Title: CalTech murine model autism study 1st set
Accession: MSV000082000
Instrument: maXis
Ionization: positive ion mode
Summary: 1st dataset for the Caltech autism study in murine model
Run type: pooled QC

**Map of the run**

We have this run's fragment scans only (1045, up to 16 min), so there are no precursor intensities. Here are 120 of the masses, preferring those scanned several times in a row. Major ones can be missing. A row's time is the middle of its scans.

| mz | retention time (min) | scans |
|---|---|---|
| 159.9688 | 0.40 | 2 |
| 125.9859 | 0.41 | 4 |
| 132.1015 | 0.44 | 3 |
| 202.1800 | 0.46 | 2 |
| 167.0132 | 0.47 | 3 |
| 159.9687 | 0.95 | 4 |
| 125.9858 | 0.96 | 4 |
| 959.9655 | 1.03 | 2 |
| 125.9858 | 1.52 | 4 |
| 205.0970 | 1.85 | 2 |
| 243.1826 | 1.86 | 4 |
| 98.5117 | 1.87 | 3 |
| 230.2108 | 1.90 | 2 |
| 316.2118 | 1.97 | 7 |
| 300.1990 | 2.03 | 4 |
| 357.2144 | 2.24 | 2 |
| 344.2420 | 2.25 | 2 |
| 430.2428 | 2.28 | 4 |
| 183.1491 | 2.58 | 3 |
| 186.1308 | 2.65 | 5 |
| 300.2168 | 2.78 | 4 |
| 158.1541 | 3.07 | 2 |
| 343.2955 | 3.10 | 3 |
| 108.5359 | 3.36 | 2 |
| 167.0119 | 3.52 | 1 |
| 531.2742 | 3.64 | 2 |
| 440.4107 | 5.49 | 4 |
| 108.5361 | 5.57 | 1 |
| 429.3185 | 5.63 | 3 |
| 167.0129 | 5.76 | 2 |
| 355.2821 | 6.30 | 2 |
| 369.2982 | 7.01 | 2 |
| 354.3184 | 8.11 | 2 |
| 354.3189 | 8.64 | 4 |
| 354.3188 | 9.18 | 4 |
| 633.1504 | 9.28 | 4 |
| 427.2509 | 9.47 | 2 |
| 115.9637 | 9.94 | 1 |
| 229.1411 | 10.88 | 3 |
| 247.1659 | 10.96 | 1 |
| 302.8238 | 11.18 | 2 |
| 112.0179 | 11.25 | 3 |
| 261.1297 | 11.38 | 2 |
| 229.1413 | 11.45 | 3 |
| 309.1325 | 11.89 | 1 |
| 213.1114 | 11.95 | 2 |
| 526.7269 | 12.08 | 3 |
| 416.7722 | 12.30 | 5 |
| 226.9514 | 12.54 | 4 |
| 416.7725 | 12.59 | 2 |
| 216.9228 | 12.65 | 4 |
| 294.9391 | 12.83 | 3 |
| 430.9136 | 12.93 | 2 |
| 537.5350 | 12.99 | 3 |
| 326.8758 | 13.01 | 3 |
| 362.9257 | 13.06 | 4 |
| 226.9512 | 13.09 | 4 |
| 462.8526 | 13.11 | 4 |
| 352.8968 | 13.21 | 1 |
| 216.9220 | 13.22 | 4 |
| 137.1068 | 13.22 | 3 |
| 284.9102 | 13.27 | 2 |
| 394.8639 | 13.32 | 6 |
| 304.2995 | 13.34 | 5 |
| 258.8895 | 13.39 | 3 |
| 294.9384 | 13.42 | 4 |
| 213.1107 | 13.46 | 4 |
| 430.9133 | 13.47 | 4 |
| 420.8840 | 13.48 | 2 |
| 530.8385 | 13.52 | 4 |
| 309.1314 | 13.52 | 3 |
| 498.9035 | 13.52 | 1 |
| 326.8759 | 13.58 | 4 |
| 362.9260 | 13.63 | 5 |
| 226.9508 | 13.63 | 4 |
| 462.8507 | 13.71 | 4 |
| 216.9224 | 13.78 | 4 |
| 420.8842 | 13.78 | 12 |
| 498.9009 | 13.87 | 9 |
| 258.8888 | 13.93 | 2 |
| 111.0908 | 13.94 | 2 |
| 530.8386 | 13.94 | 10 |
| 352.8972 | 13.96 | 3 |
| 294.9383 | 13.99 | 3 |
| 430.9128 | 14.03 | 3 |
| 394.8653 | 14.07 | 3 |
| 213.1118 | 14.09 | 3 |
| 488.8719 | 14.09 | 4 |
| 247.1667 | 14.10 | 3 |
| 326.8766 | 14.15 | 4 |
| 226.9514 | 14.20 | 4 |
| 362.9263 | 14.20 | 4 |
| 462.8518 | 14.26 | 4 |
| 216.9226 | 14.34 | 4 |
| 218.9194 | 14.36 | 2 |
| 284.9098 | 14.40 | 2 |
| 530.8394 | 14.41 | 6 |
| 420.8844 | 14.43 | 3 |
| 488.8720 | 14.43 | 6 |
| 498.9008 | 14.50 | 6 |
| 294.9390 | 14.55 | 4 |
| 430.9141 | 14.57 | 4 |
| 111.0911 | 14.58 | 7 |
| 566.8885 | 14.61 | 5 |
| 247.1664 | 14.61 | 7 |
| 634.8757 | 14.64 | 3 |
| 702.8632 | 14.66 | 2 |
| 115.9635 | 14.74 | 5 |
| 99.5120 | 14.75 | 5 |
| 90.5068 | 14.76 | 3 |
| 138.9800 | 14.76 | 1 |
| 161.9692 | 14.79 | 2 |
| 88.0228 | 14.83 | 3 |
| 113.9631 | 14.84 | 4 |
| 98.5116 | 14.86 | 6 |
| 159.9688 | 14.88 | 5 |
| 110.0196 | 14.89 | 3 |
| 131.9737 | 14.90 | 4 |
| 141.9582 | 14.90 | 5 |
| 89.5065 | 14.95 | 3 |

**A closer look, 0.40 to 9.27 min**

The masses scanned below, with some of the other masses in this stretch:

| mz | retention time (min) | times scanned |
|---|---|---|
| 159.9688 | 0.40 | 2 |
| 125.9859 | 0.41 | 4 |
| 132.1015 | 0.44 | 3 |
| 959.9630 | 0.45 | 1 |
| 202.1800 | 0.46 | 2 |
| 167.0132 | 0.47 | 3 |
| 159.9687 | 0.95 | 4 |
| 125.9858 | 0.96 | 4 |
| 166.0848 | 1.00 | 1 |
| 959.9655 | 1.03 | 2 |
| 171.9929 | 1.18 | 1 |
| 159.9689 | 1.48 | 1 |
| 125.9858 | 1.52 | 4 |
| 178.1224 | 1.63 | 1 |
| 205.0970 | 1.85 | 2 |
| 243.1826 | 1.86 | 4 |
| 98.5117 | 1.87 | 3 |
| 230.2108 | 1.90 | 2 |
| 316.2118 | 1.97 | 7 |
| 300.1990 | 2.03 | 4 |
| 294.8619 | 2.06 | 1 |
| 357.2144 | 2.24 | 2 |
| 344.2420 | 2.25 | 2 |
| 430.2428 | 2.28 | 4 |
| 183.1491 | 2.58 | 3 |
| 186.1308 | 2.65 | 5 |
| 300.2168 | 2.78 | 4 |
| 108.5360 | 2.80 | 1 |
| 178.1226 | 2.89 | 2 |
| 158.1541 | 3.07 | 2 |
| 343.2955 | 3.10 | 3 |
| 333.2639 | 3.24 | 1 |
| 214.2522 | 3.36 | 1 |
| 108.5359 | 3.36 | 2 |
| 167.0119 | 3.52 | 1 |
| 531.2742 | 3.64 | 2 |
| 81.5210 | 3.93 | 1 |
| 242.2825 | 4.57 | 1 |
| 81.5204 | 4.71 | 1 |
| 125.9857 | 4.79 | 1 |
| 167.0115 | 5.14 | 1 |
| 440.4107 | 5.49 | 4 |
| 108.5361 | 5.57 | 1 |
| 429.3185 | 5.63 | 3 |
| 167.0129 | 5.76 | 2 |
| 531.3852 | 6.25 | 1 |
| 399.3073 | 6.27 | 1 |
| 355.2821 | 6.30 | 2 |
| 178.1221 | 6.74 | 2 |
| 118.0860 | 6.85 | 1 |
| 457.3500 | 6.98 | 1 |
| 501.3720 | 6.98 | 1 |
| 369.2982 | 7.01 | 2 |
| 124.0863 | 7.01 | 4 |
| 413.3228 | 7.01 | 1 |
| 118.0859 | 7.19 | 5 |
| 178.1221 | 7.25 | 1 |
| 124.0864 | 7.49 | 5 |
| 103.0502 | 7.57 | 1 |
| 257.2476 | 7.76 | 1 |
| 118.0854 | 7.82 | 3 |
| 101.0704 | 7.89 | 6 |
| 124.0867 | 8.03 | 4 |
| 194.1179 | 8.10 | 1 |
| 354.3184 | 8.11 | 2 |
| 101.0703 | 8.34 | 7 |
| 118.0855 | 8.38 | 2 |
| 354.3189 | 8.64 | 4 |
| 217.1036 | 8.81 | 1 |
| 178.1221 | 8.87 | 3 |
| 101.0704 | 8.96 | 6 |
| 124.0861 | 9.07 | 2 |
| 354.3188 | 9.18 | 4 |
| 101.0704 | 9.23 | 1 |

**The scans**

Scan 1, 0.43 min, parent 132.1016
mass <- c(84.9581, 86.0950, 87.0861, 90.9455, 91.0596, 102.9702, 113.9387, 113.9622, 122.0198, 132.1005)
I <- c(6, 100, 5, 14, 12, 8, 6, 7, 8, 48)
Likely formula C6H13NO2 ([M+H]+, ion C6H14NO2+). Likely class: Carboxylic acids and derivatives.
Assigned peaks: 86.0950: C5H12N+ (loss of CH2O2); 132.1005: C6H14NO2+ precursor
Ranked candidates for C6H13NO2 [M+H]+: Isoleucine, CCC(C)C(N)C(=O)O, p=0.14; Leucine, CC(C)CC(N)C(=O)O, p=0.06; other, p=0.80

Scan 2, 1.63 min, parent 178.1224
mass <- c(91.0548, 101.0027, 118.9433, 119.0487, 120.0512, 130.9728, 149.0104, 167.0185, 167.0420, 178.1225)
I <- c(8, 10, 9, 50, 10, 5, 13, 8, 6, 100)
Ion formula C11H16NO+; adduct and structure open.
Assigned peaks: 91.0548: C7H7+ (loss of C4H9NO); 119.0487: C8H7O+ (loss of C3H9N); 178.1225: C11H16NO+ precursor
Ranked candidates for C11H16NO [M]+: trimethyl(phenacyl)azanium, C[N+](C)(C)CC(=O)c1ccccc1, p=0.16; trimethyl-(4-methylbenzoyl)azanium, Cc1ccc(C(=O)[N+](C)(C)C)cc1, p=0.10; (2-formylphenyl)methyl-trimethylazanium, C[N+](C)(C)Cc1ccccc1C=O, p=0.09; [(E)-2-(4-hydroxyphenyl)ethenyl]-trimethylazanium, C[N+](C)(C)C=Cc1ccc(O)cc1, p=0.04; other, p=0.61

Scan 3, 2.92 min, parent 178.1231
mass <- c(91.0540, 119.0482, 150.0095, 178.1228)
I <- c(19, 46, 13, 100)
Ion formula C11H16NO+; adduct and structure open.
Assigned peaks: 91.0540: C7H7+ (loss of C4H9NO); 119.0482: C8H7O+ (loss of C3H9N); 178.1228: C11H16NO+ precursor

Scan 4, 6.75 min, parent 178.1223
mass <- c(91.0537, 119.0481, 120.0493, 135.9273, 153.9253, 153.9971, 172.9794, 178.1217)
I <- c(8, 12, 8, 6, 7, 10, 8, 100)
Ion formula C11H16NO+; adduct and structure open.

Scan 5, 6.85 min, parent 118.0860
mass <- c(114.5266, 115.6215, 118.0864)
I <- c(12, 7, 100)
Tentative composition C5H12NO2+. This scan alone may not settle the call.

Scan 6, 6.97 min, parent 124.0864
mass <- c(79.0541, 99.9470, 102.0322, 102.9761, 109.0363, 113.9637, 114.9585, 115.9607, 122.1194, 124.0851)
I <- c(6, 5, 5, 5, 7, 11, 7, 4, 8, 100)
Tentative composition C6H10N3+.

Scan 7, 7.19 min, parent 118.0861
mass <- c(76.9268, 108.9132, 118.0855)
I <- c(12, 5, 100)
Tentative composition C5H12NO2+. This scan alone may not settle the call.

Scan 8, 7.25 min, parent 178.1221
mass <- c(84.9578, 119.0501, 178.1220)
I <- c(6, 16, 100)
Tentative composition C11H16NO+. This scan alone may not settle the call.

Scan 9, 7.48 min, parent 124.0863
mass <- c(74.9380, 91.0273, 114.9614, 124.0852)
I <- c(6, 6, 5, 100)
Tentative composition C6H10N3+. This scan alone may not settle the call.

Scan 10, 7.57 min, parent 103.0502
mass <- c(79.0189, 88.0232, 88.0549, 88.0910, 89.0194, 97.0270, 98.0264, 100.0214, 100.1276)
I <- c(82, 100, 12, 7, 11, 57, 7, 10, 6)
Tentative composition C3H7N2O2+. Much of the strong signal is not assigned to this ion.

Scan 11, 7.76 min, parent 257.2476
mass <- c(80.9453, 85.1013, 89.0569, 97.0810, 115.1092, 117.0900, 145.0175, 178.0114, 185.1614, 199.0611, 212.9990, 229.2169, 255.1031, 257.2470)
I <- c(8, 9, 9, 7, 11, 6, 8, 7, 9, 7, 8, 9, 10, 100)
Tentative composition C16H33O2+.

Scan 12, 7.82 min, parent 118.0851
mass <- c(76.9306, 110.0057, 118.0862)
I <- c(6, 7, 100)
Tentative composition C5H12NO2+. This scan alone may not settle the call.

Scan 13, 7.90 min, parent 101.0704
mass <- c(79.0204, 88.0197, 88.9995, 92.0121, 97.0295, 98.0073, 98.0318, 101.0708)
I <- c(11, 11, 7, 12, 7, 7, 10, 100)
Tentative composition C4H9N2O+. This scan alone may not settle the call.

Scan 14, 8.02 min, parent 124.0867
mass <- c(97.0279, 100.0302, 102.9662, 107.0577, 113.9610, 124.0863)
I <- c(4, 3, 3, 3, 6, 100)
Likely formula C6H9N3 ([M+H]+, ion C6H10N3+).

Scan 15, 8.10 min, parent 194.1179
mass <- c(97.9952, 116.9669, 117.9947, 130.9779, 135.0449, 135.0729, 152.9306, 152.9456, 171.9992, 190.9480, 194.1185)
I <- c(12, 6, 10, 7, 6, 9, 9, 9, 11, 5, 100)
Ion formula C11H16NO2+; adduct and structure open. This scan alone may not settle the call.

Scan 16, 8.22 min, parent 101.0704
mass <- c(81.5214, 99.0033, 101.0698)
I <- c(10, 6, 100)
Tentative composition C4H9N2O+. This scan alone may not settle the call.

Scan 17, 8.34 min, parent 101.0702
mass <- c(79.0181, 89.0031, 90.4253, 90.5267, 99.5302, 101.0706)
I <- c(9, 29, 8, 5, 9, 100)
Tentative composition C4H9N2O+. This scan alone may not settle the call.

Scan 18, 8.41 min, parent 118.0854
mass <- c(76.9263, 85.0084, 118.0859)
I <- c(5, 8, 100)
Tentative composition C5H12NO2+. This scan alone may not settle the call.

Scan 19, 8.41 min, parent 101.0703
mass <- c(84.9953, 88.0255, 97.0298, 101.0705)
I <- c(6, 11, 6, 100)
Tentative composition C4H9N2O+. This scan alone may not settle the call.

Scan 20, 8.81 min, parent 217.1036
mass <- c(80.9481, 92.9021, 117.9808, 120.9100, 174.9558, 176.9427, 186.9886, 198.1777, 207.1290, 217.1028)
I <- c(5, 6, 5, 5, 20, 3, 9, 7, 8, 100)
Likely inorganic or metal-containing ion. This scan alone may not settle the call.

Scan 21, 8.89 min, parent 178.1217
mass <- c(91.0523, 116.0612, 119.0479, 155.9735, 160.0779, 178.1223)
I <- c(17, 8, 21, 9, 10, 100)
Ion formula C11H16NO+; adduct and structure open.

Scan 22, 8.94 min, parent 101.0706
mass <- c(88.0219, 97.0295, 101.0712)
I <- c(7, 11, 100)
Likely formula C4H8N2O ([M+H]+, ion C4H9N2O+).

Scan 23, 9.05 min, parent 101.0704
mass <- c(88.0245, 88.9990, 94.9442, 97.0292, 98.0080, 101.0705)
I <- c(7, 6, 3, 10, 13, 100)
Tentative composition C4H9N2O+. This scan alone may not settle the call.

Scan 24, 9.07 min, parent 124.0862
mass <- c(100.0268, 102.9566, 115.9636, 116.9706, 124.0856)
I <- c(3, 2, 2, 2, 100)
Tentative composition C6H10N3+. This scan alone may not settle the call.

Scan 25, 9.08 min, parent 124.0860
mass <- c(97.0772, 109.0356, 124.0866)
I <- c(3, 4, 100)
Tentative composition C6H10N3+. This scan alone may not settle the call.

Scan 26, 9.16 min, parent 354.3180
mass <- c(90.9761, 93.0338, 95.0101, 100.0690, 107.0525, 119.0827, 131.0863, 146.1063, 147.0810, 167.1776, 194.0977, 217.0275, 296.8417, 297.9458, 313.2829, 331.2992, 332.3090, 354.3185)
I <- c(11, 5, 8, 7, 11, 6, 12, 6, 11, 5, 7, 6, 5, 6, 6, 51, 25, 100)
No confident match or formula.

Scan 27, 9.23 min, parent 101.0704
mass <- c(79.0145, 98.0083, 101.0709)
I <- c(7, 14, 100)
Tentative composition C4H9N2O+. This scan alone may not settle the call.

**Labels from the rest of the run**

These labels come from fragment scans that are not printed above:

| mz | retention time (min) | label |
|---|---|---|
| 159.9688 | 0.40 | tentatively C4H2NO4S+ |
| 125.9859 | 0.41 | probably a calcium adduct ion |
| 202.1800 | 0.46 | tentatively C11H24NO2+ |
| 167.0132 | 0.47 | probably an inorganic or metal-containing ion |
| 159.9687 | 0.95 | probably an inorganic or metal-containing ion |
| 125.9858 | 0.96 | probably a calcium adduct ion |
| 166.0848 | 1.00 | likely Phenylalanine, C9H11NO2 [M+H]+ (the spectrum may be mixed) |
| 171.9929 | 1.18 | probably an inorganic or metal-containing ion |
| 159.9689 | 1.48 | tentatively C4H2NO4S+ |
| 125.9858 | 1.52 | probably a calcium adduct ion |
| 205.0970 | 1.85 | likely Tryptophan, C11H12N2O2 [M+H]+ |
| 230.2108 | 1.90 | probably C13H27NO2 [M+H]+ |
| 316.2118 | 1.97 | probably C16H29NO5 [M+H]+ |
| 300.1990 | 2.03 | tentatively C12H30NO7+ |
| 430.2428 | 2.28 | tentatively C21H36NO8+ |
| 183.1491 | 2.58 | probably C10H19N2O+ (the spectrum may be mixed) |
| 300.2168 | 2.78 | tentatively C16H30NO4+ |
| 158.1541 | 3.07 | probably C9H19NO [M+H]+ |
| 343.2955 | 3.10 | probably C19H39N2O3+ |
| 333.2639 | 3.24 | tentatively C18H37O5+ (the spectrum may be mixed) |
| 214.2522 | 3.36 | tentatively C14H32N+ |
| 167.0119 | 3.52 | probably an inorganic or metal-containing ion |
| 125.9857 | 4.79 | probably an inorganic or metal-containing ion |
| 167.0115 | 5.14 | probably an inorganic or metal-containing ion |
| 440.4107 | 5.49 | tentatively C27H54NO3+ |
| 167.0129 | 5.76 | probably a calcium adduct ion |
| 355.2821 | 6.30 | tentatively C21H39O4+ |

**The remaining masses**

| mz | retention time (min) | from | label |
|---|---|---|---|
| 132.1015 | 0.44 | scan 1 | probably C6H13NO2 [M+H]+ |
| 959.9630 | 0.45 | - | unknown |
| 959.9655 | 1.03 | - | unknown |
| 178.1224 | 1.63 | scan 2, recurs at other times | C11H16NO+ (perhaps background, or a peak's tail) |
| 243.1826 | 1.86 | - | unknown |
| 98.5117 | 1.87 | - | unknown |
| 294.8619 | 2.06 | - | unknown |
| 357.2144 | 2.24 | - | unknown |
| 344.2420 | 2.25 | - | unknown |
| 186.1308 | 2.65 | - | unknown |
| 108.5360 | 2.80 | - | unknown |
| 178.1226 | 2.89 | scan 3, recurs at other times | C11H16NO+ (perhaps background, or a peak's tail) |
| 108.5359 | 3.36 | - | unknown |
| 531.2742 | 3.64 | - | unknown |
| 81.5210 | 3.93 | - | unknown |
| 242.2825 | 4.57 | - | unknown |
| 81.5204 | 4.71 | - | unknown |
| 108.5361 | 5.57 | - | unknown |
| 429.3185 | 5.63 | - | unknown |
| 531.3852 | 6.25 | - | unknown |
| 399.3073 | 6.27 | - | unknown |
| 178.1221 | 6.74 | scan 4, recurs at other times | probably C11H16NO+ (perhaps background, or a peak's tail) |
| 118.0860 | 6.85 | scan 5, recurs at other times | tentatively C5H12NO2+ (perhaps background, or a peak's tail) |
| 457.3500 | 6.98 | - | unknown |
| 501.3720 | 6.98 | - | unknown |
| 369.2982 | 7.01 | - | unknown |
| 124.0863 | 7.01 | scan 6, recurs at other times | tentatively C6H10N3+ (perhaps background, or a peak's tail) |
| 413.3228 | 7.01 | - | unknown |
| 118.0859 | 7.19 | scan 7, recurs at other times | tentatively C5H12NO2+ (perhaps background, or a peak's tail) |
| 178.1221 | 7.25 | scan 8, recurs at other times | tentatively C11H16NO+ (perhaps background, or a peak's tail) |
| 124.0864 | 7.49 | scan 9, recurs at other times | tentatively C6H10N3+ (perhaps background, or a peak's tail) |
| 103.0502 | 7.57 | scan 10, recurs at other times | tentatively C3H7N2O2+ (the spectrum may be mixed) (perhaps background, or a peak's tail) |
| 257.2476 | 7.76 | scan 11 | tentatively C16H33O2+ |
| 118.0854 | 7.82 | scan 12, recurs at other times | tentatively C5H12NO2+ (perhaps background, or a peak's tail) |
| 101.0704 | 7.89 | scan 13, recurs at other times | tentatively C4H9N2O+ (perhaps background, or a peak's tail) |
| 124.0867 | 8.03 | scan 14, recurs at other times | probably C6H9N3 [M+H]+ (perhaps background, or a peak's tail) |
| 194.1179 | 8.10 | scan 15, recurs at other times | probably C11H16NO2+ (perhaps background, or a peak's tail) |
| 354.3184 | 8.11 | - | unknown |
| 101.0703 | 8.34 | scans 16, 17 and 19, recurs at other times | tentatively C4H9N2O+ (perhaps background, or a peak's tail) |
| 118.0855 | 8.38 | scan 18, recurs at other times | tentatively C5H12NO2+ (perhaps background, or a peak's tail) |
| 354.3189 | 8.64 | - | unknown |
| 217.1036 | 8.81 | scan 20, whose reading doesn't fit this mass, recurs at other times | unknown (perhaps background, or a peak's tail) |
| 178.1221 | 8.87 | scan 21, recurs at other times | probably C11H16NO+ (perhaps background, or a peak's tail) |
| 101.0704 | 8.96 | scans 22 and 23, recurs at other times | probably C4H8N2O [M+H]+ (perhaps background, or a peak's tail) |
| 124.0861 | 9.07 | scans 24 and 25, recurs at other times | tentatively C6H10N3+ (perhaps background, or a peak's tail) |
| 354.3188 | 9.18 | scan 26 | unknown |
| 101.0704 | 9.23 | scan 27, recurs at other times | tentatively C4H9N2O+ (perhaps background, or a peak's tail) |